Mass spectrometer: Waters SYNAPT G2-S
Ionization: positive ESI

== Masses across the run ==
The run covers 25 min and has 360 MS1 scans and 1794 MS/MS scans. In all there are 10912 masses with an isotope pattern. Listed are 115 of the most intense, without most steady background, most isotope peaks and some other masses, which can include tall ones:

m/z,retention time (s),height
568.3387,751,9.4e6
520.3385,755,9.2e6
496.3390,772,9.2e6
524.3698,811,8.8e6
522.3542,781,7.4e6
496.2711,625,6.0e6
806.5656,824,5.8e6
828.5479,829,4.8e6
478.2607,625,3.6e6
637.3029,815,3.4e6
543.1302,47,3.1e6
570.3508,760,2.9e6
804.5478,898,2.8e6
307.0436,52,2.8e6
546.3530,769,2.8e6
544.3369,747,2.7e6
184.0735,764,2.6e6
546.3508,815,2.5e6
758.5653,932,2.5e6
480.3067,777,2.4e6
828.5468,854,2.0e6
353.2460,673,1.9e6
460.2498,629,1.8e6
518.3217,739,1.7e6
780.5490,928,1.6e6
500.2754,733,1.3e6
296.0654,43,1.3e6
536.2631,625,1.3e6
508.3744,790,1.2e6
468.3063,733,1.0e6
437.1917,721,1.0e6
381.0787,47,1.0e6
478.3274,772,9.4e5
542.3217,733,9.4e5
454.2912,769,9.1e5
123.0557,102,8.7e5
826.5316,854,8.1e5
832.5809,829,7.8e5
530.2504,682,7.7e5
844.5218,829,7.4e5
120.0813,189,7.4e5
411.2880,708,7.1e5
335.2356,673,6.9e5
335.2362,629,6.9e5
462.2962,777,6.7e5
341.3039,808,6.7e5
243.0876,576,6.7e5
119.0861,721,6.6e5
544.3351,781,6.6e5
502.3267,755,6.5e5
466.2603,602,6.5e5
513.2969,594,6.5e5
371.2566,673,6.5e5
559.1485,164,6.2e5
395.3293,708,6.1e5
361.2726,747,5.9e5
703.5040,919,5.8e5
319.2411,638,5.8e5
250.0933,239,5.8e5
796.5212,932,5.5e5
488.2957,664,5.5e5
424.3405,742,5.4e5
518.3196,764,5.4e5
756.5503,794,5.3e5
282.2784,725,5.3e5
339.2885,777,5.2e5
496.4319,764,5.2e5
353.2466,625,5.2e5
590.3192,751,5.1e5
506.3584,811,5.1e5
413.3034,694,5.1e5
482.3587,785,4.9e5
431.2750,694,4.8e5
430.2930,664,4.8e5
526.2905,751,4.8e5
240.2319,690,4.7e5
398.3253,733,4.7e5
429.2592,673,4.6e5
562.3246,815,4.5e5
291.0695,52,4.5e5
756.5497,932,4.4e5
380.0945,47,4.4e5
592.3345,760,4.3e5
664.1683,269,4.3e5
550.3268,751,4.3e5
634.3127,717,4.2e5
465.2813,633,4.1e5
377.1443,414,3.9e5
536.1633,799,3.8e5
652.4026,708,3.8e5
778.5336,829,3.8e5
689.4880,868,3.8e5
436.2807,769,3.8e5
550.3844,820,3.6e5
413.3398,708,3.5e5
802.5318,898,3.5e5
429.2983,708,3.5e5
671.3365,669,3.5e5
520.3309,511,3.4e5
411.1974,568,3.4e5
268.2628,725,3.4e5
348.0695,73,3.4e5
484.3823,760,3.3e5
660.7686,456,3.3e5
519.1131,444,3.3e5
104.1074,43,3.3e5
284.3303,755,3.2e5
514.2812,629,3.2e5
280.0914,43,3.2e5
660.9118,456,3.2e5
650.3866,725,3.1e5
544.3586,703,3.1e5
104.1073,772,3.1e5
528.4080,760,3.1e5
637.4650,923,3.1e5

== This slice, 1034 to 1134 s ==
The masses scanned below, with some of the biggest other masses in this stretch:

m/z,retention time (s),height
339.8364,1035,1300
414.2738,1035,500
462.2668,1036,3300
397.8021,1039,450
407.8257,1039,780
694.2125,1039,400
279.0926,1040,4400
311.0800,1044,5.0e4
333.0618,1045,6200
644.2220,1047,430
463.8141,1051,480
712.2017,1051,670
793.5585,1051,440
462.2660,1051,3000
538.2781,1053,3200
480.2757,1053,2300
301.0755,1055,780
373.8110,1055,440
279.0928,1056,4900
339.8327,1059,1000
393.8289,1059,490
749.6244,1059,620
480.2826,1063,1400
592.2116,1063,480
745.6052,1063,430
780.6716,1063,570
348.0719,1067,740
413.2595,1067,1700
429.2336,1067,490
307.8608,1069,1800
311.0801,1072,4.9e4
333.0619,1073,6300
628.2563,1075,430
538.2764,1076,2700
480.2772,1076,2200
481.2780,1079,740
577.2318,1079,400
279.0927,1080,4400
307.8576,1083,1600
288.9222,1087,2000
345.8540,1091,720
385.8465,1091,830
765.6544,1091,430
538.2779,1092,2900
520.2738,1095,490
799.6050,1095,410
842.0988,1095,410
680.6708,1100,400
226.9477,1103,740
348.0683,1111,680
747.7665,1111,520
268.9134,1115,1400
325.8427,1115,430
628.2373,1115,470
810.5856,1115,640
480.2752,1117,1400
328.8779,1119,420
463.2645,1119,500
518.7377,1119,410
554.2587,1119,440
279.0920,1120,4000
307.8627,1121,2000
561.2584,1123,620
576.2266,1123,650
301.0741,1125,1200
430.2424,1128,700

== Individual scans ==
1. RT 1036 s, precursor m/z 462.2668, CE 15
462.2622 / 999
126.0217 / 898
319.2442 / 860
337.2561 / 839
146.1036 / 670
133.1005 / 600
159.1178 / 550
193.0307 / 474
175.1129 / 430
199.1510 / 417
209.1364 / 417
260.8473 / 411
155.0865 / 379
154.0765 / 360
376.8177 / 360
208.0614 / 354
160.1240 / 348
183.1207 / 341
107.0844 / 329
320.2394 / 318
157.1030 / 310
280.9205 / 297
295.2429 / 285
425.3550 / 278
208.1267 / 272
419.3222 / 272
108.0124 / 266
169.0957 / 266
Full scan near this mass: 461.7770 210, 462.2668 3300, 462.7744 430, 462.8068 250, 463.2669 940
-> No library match. No confident formula. Small ions: 159.1178 C12H15+, 155.0865 C12H11+.

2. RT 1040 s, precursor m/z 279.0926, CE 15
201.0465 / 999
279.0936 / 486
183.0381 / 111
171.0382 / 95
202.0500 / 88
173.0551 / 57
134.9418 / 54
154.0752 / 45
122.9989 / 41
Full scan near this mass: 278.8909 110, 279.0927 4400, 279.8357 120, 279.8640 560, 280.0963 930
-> Tentatively Triphenylphosphine oxide, O=P(c1ccccc1)(c1ccccc1)c1ccccc1 (C18H15OP, [M+H]+). Confidence 0.54. Likely class: Benzene and substituted derivatives. A better scan would help confirm this.
Annotated peaks:
- 279.0936: C18H16OP+ precursor
- 201.0465: C12H10OP+ loss of C6H6
- 122.9989: C6H4OP+
Chance of each structure for C18H15OP [M+H]+:
- Triphenylphosphine oxide, O=P(c1ccccc1)(c1ccccc1)c1ccccc1 (54%)
- none of these (46%)

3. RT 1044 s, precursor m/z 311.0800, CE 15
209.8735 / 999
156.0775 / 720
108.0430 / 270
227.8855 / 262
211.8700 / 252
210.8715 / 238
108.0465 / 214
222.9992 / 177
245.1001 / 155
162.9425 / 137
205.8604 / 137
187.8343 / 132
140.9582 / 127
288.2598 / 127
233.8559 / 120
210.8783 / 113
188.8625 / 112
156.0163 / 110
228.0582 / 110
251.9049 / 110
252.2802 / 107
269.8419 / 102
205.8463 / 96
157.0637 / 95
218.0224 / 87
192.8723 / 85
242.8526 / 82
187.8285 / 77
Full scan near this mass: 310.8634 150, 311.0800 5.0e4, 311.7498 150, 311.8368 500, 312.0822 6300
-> Ion formula probably C12H15N4O4S+. Some main peaks are unassigned, so the spectrum may be mixed.

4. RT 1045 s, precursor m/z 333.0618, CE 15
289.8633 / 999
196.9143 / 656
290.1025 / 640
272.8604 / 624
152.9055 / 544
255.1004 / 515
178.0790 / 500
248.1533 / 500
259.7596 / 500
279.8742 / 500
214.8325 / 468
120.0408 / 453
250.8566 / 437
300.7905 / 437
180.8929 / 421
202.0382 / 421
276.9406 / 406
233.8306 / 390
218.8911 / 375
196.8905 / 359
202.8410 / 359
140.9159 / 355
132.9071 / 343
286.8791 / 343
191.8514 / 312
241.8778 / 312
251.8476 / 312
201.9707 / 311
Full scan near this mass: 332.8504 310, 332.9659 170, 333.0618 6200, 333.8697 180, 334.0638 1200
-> Ion formula probably C12H14N4NaO4S+. This ion alone may not settle the call. Some main peaks are unassigned, so the spectrum may be mixed.

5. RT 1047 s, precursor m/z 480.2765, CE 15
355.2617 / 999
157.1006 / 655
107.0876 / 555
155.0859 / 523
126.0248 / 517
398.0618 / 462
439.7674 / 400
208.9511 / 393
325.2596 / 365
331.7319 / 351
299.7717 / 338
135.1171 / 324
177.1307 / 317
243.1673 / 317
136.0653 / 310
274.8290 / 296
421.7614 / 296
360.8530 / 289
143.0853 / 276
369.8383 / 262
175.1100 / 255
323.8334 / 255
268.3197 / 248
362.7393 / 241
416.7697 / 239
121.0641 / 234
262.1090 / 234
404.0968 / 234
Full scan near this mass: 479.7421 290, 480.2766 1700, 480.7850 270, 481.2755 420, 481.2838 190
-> Ion formula probably C26H42NO5S+. Some main peaks are unassigned, so the spectrum may be mixed. The spectrum may be mixed.

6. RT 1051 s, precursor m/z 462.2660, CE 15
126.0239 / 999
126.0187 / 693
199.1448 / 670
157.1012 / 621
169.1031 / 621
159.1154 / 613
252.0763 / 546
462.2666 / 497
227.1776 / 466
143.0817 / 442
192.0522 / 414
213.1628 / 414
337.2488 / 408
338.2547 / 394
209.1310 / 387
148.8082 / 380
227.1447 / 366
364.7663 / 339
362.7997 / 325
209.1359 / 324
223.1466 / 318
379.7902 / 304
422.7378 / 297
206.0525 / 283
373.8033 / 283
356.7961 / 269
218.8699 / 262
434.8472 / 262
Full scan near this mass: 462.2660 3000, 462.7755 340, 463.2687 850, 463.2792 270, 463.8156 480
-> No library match. No confident formula. Small ions: 157.1012 C12H13+, 143.0817 C6H11N2O2+, 126.0187 C5H4NO3+.

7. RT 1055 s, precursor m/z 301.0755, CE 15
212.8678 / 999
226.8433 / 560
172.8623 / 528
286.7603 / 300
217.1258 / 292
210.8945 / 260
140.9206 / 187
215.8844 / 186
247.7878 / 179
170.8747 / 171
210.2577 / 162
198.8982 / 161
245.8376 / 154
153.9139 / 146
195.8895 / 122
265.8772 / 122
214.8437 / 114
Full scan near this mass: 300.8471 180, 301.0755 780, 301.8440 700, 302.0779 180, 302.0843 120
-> Ion formula probably C18H15NaOP+. This ion alone may not settle the call. Some main peaks are unassigned, so the spectrum may be mixed.

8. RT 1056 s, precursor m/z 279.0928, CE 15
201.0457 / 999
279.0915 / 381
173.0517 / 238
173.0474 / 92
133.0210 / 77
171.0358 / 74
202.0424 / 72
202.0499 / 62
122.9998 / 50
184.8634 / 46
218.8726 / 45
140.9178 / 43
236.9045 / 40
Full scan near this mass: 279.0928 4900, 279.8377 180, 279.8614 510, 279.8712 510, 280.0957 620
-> The ion is C18H16OP+. A better scan would help confirm this.

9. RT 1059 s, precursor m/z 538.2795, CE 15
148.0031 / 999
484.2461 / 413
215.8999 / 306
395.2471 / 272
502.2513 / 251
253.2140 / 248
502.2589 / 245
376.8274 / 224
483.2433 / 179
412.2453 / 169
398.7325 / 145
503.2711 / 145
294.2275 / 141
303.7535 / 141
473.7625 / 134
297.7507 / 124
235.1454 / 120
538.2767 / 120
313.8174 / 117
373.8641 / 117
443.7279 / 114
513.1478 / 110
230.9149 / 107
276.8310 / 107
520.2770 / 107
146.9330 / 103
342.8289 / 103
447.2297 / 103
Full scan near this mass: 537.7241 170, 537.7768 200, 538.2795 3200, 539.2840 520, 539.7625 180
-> Ion formula probably C26H45NNaO7S+. Confidence 0.80. Likely class: Steroids and steroid derivatives.
Annotated peaks:
- 538.2767: C26H45NNaO7S+ precursor
- 483.2433: C25H39O7S+
- 447.2297: C21H37NO7S+•
- 395.2471: C19H39O6S+
- 294.2275: C14H32NO5+
- 253.2140: C14H30NaO2+

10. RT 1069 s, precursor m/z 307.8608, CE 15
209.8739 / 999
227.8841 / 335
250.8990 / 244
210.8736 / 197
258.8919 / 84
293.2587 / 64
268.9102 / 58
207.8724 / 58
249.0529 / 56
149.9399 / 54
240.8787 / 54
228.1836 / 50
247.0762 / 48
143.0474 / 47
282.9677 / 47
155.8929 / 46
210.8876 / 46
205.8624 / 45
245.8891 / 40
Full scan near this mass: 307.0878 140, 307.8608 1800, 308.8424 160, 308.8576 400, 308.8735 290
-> Reads as inorganic or metal-containing ion. Confidence 0.80.

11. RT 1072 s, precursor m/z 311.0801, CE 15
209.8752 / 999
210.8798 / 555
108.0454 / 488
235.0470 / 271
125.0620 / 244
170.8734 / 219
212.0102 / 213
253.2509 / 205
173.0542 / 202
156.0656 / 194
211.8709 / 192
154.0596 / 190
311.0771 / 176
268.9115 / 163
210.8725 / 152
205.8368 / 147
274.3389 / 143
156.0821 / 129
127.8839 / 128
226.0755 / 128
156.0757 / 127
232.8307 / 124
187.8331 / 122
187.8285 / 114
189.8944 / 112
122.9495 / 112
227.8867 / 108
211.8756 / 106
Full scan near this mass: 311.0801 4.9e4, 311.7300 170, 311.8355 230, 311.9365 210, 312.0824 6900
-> Ion formula probably C12H15N4O4S+. A better scan would help confirm this. Some main peaks are unassigned, so the spectrum may be mixed.

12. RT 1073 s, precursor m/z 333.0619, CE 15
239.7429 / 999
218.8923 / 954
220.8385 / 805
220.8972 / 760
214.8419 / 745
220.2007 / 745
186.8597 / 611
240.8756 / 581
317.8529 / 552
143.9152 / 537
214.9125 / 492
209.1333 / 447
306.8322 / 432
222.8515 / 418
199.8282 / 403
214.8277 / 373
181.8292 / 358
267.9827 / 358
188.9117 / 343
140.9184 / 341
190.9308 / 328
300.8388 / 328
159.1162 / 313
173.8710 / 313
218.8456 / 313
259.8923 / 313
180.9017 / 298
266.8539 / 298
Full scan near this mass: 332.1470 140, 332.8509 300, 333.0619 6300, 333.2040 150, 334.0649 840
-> Ion formula probably C12H14N4NaO4S+. This ion alone may not settle the call. Some main peaks are unassigned, so the spectrum may be mixed.

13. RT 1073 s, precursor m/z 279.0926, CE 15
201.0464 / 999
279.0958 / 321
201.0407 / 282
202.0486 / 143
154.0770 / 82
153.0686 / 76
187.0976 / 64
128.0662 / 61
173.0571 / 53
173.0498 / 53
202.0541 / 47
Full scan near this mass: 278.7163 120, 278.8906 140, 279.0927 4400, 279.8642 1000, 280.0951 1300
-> Tentatively Triphenylphosphine oxide, O=P(c1ccccc1)(c1ccccc1)c1ccccc1 or a related isomer (C18H15OP, [M+H]+). Confidence 0.57. Likely class: Benzene and substituted derivatives. A better scan would help confirm this.
Annotated peaks:
- 279.0958: C18H16OP+ precursor
- 201.0464: C12H10OP+ loss of C6H6

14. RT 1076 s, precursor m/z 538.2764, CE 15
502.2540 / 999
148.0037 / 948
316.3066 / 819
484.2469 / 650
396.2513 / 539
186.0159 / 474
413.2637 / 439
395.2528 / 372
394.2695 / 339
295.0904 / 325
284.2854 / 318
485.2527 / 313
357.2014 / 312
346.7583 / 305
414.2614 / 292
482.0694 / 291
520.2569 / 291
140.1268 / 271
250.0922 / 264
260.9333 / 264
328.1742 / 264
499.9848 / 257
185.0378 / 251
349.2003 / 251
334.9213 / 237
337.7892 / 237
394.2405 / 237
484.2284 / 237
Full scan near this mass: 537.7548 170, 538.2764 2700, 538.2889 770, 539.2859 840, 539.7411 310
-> The ion is C26H45NNaO7S+. A better scan would help confirm this.

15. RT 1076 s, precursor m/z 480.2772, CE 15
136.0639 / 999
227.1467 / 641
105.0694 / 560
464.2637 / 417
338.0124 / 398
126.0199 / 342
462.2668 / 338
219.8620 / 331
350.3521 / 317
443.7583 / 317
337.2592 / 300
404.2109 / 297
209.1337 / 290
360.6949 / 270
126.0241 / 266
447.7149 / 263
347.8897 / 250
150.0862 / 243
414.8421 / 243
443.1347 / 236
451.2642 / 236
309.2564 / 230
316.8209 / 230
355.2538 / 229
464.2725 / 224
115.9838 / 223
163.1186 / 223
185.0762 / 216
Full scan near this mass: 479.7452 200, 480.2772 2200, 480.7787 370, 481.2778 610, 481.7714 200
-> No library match. No confident formula. Small ions: 105.0694 C8H9+. The spectrum may be mixed.

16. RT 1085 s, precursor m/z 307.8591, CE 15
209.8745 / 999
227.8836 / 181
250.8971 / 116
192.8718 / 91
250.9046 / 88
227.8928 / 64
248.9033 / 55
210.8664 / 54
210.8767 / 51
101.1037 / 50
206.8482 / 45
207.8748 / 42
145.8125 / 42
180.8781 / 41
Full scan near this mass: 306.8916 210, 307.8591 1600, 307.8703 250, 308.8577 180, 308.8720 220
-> Reads as inorganic or metal-containing ion. A better scan would help confirm this. Confidence 0.78.

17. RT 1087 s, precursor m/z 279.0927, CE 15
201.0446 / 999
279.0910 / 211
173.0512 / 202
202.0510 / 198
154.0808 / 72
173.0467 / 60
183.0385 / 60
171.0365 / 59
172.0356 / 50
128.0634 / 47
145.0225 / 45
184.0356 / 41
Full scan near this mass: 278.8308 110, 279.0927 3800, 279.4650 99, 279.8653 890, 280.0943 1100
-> Ion formula probably C18H16OP+. A better scan would help confirm this.

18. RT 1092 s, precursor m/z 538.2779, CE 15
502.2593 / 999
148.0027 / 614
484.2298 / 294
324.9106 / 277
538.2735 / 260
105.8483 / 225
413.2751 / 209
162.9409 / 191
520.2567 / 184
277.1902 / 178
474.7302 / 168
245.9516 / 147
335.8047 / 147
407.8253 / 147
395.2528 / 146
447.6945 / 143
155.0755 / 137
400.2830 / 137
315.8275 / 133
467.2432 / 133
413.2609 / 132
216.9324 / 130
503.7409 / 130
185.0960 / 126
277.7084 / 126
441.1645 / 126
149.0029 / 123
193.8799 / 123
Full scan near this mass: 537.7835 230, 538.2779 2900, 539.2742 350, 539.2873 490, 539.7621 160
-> Ion formula probably C26H45NNaO7S+.

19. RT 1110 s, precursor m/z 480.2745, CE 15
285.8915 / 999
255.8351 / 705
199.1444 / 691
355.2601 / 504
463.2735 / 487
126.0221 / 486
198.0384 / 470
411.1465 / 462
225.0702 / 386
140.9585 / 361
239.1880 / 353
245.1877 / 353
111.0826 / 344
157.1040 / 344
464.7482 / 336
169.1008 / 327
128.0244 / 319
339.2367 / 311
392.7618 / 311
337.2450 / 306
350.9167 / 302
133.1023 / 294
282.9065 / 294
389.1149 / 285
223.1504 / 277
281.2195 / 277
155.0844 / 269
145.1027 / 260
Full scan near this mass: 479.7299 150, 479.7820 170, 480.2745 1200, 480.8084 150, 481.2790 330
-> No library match. No confident formula. Small ions: 169.1008 C13H13+, 133.1023 C10H13+. The spectrum may be mixed.

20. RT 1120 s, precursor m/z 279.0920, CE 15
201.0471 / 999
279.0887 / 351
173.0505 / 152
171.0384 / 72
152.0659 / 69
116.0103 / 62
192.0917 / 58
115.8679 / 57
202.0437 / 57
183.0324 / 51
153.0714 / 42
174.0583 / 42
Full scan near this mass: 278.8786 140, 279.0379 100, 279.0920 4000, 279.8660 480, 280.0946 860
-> Tentatively Triphenylphosphine oxide, O=P(c1ccccc1)(c1ccccc1)c1ccccc1 (C18H15OP, [M+H]+). Confidence 0.67. Likely class: Benzene and substituted derivatives. A better scan would help confirm this.
Annotated peaks:
- 201.0471: C12H10OP+ loss of C6H6
Chance of each structure for C18H15OP [M+H]+:
- Triphenylphosphine oxide, O=P(c1ccccc1)(c1ccccc1)c1ccccc1 (67%)
- none of these (33%)

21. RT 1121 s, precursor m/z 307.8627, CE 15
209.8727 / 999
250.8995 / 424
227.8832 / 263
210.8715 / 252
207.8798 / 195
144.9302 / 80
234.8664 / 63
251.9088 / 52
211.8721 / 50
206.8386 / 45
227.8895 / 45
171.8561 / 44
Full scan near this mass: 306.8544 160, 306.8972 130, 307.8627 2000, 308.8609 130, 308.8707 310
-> Reads as inorganic or metal-containing ion. A better scan would help confirm this. Confidence 0.73.

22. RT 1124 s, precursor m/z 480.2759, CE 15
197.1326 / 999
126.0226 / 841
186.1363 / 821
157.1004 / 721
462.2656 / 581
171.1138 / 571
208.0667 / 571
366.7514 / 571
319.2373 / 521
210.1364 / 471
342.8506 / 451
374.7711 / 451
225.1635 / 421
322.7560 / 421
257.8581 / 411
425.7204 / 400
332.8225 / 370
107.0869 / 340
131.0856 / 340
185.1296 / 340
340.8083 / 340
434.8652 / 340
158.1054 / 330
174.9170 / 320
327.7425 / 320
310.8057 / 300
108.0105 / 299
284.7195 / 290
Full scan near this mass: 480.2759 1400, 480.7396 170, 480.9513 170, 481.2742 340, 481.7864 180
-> Ion formula probably C26H42NO5S+. This spectrum alone may not be enough to confirm it. Some main peaks are unassigned, so the spectrum may be mixed. The spectrum may be mixed.

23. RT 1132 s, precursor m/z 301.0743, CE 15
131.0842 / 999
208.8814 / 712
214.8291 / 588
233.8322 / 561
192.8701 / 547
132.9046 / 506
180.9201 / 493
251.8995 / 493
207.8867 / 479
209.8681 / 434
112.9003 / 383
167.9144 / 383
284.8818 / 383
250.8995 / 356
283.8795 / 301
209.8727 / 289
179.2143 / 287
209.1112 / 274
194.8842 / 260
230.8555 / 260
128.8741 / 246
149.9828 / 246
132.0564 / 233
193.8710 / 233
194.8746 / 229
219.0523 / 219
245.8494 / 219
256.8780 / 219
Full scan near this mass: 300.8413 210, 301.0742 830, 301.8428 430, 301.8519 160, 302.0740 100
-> The ion is C18H15NaOP+. This ion alone may not settle the call. Some main peaks are unassigned, so the spectrum may be mixed. The spectrum may be mixed.

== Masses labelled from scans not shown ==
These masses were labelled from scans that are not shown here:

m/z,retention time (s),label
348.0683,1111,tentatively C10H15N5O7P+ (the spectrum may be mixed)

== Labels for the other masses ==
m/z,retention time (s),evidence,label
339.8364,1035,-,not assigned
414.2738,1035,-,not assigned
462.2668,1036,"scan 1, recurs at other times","not assigned (perhaps background, or a peak's tail)"
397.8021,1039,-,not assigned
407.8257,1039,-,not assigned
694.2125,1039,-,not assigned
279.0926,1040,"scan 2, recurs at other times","tentatively Triphenylphosphine oxide, C18H15OP [M+H]+, usually a lab contaminant (perhaps background, or a peak's tail)"
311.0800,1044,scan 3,tentatively C12H15N4O4S+ (the spectrum may be mixed)
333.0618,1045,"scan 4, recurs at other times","tentatively C12H14N4NaO4S+ (the spectrum may be mixed) (perhaps background, or a peak's tail)"
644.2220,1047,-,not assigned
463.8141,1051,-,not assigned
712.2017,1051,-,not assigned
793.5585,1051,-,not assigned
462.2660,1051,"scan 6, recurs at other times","not assigned (perhaps background, or a peak's tail)"
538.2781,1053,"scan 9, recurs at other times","tentatively C26H45NNaO7S+ (perhaps background, or a peak's tail)"
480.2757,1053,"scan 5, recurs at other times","tentatively C26H42NO5S+ (the spectrum may be mixed) (perhaps background, or a peak's tail)"
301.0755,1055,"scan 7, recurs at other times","tentatively C18H15NaOP+ (the spectrum may be mixed) (perhaps background, or a peak's tail)"
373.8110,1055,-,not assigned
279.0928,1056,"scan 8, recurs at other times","probably C18H16OP+ (perhaps background, or a peak's tail)"
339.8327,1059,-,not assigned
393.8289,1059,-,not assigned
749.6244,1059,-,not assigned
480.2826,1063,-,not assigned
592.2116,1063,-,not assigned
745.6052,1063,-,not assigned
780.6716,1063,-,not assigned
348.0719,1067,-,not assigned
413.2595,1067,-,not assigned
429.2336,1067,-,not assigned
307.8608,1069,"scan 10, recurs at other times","probably an inorganic or metal-containing ion (perhaps background, or a peak's tail)"
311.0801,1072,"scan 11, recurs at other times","tentatively C12H15N4O4S+ (the spectrum may be mixed) (perhaps background, or a peak's tail)"
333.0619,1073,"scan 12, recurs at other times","tentatively C12H14N4NaO4S+ (the spectrum may be mixed) (perhaps background, or a peak's tail)"
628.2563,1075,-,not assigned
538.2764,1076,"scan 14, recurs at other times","probably C26H45NNaO7S+ (perhaps background, or a peak's tail)"
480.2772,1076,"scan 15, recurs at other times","not assigned (perhaps background, or a peak's tail)"
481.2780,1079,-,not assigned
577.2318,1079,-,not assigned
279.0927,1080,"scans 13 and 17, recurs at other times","tentatively Triphenylphosphine oxide or an isomer, C18H15OP [M+H]+, usually a lab contaminant (perhaps background, or a peak's tail)"
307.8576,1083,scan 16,probably an inorganic or metal-containing ion
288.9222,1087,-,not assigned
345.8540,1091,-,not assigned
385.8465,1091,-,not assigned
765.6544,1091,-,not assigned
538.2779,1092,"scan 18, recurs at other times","tentatively C26H45NNaO7S+ (perhaps background, or a peak's tail)"
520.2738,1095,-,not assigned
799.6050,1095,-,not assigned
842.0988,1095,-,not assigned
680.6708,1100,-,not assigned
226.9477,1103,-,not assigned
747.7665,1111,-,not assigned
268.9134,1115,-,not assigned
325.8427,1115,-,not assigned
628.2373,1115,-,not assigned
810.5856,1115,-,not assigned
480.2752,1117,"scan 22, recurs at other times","tentatively C26H42NO5S+ (the spectrum may be mixed) (perhaps background, or a peak's tail)"
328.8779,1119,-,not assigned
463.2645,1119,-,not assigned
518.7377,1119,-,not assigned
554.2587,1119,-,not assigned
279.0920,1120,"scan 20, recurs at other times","tentatively Triphenylphosphine oxide, C18H15OP [M+H]+, usually a lab contaminant (perhaps background, or a peak's tail)"
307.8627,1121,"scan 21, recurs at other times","probably an inorganic or metal-containing ion (perhaps background, or a peak's tail)"
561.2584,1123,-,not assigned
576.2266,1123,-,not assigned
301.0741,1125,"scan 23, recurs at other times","probably C18H15NaOP+ (the spectrum may be mixed) (perhaps background, or a peak's tail)"
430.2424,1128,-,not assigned